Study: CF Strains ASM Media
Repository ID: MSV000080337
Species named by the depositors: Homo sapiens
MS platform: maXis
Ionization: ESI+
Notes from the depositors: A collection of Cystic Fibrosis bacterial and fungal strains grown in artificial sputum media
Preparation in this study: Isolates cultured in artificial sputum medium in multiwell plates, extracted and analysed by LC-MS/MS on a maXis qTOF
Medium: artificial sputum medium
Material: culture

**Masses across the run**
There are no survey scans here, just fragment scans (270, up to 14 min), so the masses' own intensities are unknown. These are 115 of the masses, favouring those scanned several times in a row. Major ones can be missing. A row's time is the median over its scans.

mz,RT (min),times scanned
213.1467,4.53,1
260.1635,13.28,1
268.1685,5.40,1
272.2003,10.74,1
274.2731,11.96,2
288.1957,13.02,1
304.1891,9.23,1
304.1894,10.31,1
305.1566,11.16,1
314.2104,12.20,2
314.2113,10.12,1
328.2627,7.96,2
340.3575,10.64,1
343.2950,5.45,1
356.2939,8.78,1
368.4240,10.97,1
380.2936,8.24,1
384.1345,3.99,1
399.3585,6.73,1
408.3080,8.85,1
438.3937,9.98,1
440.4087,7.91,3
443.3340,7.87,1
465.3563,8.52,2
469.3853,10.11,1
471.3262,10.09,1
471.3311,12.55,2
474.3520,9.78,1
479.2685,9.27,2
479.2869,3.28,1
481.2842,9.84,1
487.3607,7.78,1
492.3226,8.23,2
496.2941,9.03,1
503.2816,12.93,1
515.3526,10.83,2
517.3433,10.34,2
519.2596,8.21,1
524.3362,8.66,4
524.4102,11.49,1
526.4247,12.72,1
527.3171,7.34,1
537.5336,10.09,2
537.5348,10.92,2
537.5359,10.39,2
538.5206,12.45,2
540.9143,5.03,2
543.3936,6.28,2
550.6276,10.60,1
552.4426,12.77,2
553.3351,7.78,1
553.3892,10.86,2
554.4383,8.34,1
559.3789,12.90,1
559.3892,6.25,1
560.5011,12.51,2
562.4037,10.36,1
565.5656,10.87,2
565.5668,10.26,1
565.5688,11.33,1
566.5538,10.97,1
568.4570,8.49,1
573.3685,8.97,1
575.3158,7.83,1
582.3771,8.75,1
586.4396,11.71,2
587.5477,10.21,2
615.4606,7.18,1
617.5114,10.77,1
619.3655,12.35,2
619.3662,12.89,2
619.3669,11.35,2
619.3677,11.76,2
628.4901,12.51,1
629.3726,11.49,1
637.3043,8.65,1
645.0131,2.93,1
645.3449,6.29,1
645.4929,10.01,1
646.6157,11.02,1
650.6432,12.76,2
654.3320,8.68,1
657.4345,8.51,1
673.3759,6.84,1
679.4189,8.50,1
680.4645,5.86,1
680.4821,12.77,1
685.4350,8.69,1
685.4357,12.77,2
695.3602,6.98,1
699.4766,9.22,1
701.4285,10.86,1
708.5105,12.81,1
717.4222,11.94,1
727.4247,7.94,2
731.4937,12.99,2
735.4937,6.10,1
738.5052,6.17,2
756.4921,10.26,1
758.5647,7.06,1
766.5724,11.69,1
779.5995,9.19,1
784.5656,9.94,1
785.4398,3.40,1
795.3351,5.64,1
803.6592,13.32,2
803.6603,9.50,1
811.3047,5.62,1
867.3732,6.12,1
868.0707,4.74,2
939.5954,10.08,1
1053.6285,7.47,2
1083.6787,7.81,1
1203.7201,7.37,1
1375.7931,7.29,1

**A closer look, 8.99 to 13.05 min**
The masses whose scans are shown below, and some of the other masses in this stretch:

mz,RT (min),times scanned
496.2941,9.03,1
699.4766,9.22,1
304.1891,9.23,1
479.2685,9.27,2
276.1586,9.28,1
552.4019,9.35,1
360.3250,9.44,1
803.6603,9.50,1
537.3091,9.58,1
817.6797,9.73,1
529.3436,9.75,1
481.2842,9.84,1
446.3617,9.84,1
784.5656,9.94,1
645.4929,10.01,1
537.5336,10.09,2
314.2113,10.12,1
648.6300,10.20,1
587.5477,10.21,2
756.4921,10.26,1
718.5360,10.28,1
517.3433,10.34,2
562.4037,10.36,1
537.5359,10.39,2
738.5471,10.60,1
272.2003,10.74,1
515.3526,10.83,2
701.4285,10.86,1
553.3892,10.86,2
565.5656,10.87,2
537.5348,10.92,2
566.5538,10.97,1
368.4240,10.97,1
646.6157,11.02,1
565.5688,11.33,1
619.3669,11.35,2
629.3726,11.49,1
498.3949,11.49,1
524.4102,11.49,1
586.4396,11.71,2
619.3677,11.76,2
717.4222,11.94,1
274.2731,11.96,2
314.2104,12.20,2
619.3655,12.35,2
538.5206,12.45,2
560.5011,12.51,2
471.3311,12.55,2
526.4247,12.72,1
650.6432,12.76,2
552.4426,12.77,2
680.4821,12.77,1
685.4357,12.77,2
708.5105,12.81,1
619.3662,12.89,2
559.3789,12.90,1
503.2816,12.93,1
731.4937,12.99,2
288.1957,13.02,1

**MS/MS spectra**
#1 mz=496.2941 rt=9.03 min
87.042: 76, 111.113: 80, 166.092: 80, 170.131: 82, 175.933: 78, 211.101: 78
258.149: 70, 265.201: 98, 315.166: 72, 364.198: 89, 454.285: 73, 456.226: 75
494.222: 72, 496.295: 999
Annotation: Best ion formula, uncertain: C28H44NNaO3P+. Another ion of the same compound would help confirm this.

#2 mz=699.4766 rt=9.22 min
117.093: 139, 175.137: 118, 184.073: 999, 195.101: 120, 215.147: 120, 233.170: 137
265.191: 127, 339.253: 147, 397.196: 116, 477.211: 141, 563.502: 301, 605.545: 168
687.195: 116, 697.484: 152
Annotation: Best ion formula, uncertain: C37H68N2O8P+.
Peak formulas, by exact mass:
195.101 C11H15O3+
184.073 C5H15NO4P+

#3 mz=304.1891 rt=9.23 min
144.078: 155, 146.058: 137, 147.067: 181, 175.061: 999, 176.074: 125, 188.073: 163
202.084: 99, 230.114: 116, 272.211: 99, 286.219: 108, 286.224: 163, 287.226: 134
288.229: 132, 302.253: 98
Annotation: Best ion formula, uncertain: C18H26NO3+. Much of the strong signal is not assigned to this ion.

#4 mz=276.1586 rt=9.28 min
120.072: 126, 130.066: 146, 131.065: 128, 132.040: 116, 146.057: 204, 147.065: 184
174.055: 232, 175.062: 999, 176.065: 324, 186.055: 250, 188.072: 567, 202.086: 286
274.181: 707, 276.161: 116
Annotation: Ion C16H22NO3+, likely [M+H]+ of C16H21NO3; structure open.

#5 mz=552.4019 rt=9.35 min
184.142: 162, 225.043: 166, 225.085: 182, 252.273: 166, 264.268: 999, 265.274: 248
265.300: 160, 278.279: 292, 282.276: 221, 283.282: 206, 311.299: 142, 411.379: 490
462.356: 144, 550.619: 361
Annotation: Fragments are those of a lysophosphatidylethanolamine. Mass fits LPE 23:0, C28H58NO7P, as [M+H]+.
Peak formulas, by exact mass:
462.356 C28H48NO4+
264.268 C18H34N+

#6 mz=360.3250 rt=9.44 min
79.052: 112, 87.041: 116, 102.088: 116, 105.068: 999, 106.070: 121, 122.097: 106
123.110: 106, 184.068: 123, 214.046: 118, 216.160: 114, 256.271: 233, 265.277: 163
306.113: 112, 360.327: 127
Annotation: Best ion formula, uncertain: C24H42NO+. Much of the strong signal is not assigned to this ion.

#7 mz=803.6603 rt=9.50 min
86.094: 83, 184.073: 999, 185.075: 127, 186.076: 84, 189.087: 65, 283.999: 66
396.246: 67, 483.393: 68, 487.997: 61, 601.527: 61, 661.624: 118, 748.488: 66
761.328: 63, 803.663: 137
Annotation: Best ion formula, uncertain: C45H92N2O7P+.
Peak formulas, by exact mass:
803.663 precursor
189.087 C7H13N2O4+
184.073 C5H15NO4P+

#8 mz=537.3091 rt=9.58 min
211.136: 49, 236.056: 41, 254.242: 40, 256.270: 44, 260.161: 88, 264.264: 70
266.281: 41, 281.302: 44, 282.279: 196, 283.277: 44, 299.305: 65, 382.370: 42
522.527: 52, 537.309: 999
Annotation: Best ion formula, uncertain: C33H42N2NaO3+. Another ion of the same compound would help confirm this.

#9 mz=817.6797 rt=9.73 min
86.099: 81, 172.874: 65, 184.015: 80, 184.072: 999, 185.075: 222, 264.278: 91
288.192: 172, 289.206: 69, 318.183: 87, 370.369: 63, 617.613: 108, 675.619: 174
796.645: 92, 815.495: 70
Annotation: Ion C46H94N2O7P+, likely [M+NH4]+ of C46H90NO7P; structure open. (p = 0.75).
Peak formulas, by exact mass:
370.369 C23H48NO2+
184.072 C5H15NO4P+
184.015 C7H7NO3P+

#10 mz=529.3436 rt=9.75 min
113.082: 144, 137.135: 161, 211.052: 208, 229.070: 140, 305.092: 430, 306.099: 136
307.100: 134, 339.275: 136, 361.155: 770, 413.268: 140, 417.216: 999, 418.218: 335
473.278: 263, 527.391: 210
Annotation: Neutral losses: C4H8 to 473.278.

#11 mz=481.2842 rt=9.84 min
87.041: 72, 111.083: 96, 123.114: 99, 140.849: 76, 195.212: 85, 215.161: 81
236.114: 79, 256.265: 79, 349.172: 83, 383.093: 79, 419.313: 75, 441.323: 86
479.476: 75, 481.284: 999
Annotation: The ion is C28H43NaO3P+. Another ion of the same compound would help confirm this.

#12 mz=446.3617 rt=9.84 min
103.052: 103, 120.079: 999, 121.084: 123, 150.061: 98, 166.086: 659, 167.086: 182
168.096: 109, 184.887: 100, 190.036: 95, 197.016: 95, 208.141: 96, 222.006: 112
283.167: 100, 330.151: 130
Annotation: Ion C28H48NO3+, likely [M+H]+ of C28H47NO3; structure open. (p = 0.82).
Structure candidates for C28H47NO3 [M+H]+, most likely first:
2-(nonadecanoylamino)-3-phenylpropanoic acid, CCCCCCCCCCCCCCCCCCC(=O)NC(Cc1ccccc1)C(=O)O (in silico), p=8%
methyl (2S)-2-(octadecanoylamino)-3-phenylpropanoate, CCCCCCCCCCCCCCCCCC(=O)NC(Cc1ccccc1)C(=O)OC (in silico), p=6%
something else, p=86%
Peak formulas, by exact mass:
167.086 C13H11+
166.086 C9H12NO2+

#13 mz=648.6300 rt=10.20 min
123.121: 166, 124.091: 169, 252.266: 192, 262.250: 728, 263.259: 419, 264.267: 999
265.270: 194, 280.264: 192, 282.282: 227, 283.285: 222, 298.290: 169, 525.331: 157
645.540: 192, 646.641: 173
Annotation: ceramide; Cer 42:2;O2; C42H81NO3; [M+H]+.
Peak formulas, by exact mass:
280.264 C18H34NO+
264.267 C18H34N+

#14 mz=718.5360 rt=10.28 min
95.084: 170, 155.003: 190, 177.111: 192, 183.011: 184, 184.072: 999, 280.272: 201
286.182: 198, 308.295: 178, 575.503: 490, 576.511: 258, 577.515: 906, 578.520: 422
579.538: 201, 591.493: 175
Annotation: The ion is C39H77NO8P+. (p = 0.92).
Peak formulas, by exact mass:
591.493 C37H68O3P+
579.538 C37H71O4+ (C2H6NO4P lost)
577.515 C37H69O4+ (C2H8NO4P lost)
576.511 C33H71NO4P+ (C6H6O4 lost)
575.503 C37H67O4+
308.295 C20H38NO+
286.182 C18H24NO2+
184.072 C5H15NO4P+

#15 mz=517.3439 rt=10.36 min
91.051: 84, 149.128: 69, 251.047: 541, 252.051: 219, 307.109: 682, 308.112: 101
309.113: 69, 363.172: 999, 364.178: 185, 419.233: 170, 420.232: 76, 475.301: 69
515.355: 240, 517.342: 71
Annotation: Ion C31H50O4P+, likely [M+H]+ of C31H49O4P; structure open. (p = 0.91). Class: Organic phosphoric acids and derivatives.
Structure candidates for C31H49O4P [M+H]+, most likely first:
CC(C)OP(=O)(Oc1ccc(C(C)(C)C)cc1C(C)(C)C)Oc1ccc(C(C)(C)C)cc1C(C)(C)C (in silico), p=14%
CCCOP(=O)(Oc1ccc(C(C)(C)C)cc1C(C)(C)C)Oc1ccc(C(C)(C)C)cc1C(C)(C)C (in silico), p=6%
something else, p=80%
Peak formulas, by exact mass:
517.342 precursor
475.301 C28H44O4P+ (C3H6 lost)
419.233 C24H36O4P+ (C7H14 lost)
363.172 C20H28O4P+ (C11H22 lost)
307.109 C16H20O4P+

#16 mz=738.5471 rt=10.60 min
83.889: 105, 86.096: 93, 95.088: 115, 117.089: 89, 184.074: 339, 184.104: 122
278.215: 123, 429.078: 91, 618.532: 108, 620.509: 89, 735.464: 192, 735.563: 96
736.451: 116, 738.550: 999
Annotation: [M+H]+ of PC O-34:5, C42H76NO7P (rule-based lipid annotation). Only the total of carbons and double bonds is known.
Peak formulas, by exact mass:
738.550 precursor
620.509 C41H66NO3+
184.074 C5H15NO4P+
86.096 C5H12N+

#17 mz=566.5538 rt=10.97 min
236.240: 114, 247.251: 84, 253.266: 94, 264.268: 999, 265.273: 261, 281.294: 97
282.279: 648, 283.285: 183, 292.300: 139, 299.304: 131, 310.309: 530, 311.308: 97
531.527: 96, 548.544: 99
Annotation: Level 3: Cer 18:1;O2/18:0 | C36H71NO3 | [M+H]+. Double-bond positions are not determined.
Peak formulas, by exact mass:
548.544 C36H70NO2+ (H2O lost)
310.309 C20H40NO+
292.300 C20H38N+
282.279 C18H36NO+
264.268 C18H34N+

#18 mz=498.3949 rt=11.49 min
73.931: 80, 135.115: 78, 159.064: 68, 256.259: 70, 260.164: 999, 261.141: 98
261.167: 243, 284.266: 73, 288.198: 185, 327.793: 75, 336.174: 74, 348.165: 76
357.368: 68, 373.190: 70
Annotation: The ion is C32H52NO3+. (p = 0.92).
Peak formulas, by exact mass:
288.198 C18H26NO2+
260.164 C16H22NO2+

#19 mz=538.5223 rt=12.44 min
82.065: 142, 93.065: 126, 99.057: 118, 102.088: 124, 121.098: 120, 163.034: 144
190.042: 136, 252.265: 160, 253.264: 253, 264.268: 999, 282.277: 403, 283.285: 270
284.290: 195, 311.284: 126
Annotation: Level 3: Cer 18:1;O2/16:0 | C34H67NO3 | [M+H]+.
Peak formulas, by exact mass:
282.277 C18H36NO+
264.268 C18H34N+
82.065 C5H8N+

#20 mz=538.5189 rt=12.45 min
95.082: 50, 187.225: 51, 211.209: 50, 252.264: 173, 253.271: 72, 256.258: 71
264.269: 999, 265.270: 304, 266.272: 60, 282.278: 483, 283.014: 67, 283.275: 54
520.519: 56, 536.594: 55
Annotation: [M+H]+ of Cer 18:1;O2/16:0, C34H67NO3 (rule-based lipid annotation).
Peak formulas, by exact mass:
282.278 C18H36NO+
264.269 C18H34N+

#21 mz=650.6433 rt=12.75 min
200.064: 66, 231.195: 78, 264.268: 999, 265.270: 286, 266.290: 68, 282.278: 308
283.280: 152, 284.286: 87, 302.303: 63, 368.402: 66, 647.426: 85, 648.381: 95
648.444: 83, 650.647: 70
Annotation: Lipid: Cer 18:1;O2/24:0 (C42H83NO3, [M+H]+).
Peak formulas, by exact mass:
650.647 precursor
302.303 C18H40NO2+
282.278 C18H36NO+
264.268 C18H34N+
231.195 C13H27O3+

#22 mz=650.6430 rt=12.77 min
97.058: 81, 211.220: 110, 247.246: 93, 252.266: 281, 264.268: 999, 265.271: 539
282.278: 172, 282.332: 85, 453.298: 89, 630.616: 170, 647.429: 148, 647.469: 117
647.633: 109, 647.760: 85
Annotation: The fragments point to ceramide: Cer 18:1;O2/24:0, C42H83NO3, [M+H]+. Double-bond positions are not determined.
Peak formulas, by exact mass:
282.278 C18H36NO+
264.268 C18H34N+

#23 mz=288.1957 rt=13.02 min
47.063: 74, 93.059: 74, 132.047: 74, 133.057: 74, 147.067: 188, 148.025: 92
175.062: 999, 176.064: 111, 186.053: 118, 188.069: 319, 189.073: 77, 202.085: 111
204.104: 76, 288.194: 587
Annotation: The ion is C18H26NO2+. (p = 0.93). Class: Quinolines and derivatives.
Peak formulas, by exact mass:
288.194 precursor
202.085 C12H12NO2+ (C6H14 lost)

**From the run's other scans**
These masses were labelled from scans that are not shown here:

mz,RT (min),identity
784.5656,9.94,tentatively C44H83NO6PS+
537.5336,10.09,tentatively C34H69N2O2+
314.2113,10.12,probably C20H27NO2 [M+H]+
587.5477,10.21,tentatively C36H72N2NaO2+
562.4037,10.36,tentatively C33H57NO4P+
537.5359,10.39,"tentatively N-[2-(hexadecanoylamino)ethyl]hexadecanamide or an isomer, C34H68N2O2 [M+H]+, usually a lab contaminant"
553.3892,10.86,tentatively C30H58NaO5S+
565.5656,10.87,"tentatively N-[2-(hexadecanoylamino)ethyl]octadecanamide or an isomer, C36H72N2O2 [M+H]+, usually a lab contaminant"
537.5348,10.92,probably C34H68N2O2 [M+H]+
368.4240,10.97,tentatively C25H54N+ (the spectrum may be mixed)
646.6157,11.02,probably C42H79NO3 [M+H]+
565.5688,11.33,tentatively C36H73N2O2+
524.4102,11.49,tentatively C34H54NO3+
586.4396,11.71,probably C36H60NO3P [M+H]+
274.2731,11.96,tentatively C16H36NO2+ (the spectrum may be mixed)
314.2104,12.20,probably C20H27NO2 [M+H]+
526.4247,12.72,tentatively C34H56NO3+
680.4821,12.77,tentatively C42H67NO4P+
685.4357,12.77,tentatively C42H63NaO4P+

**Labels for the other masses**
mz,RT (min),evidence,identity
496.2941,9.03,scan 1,tentatively C28H44NNaO3P+
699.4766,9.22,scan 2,tentatively C37H68N2O8P+
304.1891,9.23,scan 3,tentatively C18H26NO3+ (the spectrum may be mixed)
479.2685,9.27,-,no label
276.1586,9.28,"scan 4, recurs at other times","probably C16H21NO3 [M+H]+ (perhaps background, or a peak's tail)"
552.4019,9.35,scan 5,"LPE 23:0, C28H58NO7P [M+H]+"
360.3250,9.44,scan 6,tentatively C24H42NO+ (the spectrum may be mixed)
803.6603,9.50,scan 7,tentatively C45H92N2O7P+
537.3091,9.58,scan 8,tentatively C33H42N2NaO3+
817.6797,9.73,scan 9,probably C46H90NO7P [M+NH4]+
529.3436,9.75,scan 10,no label
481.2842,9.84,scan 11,probably C28H43NaO3P+
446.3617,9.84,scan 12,probably C28H47NO3 [M+H]+
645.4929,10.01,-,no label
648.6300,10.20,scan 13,"Cer 42:2;O2, C42H81NO3 [M+H]+"
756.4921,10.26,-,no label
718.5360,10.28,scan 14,C39H77NO8P+
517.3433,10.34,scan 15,probably C31H49O4P [M+H]+
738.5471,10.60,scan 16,"PC O-34:5, C42H76NO7P [M+H]+"
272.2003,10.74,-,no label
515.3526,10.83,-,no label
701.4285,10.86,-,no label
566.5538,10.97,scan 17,"Cer 18:1;O2/18:0, C36H71NO3 [M+H]+"
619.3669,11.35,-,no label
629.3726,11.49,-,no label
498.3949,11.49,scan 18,C32H52NO3+
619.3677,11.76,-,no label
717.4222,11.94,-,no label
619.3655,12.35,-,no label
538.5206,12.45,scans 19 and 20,"Cer 18:1;O2/16:0, C34H67NO3 [M+H]+"
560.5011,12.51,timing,probably [M+Na]+ of the molecule that gives 538.5206 (Cer 18:1;O2/16:0)
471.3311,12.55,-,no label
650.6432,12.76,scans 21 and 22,"Cer 18:1;O2/24:0, C42H83NO3 [M+H]+"
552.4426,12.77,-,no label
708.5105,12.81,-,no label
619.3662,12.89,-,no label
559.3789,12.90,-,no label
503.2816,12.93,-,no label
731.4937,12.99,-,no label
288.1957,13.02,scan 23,C18H26NO2+

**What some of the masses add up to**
- At 12.45 min, 2 masses probably come from one molecule, Cer 18:1;O2/16:0 (C34H67NO3): 538.5206 [M+H]+ and 560.5011 [M+Na]+.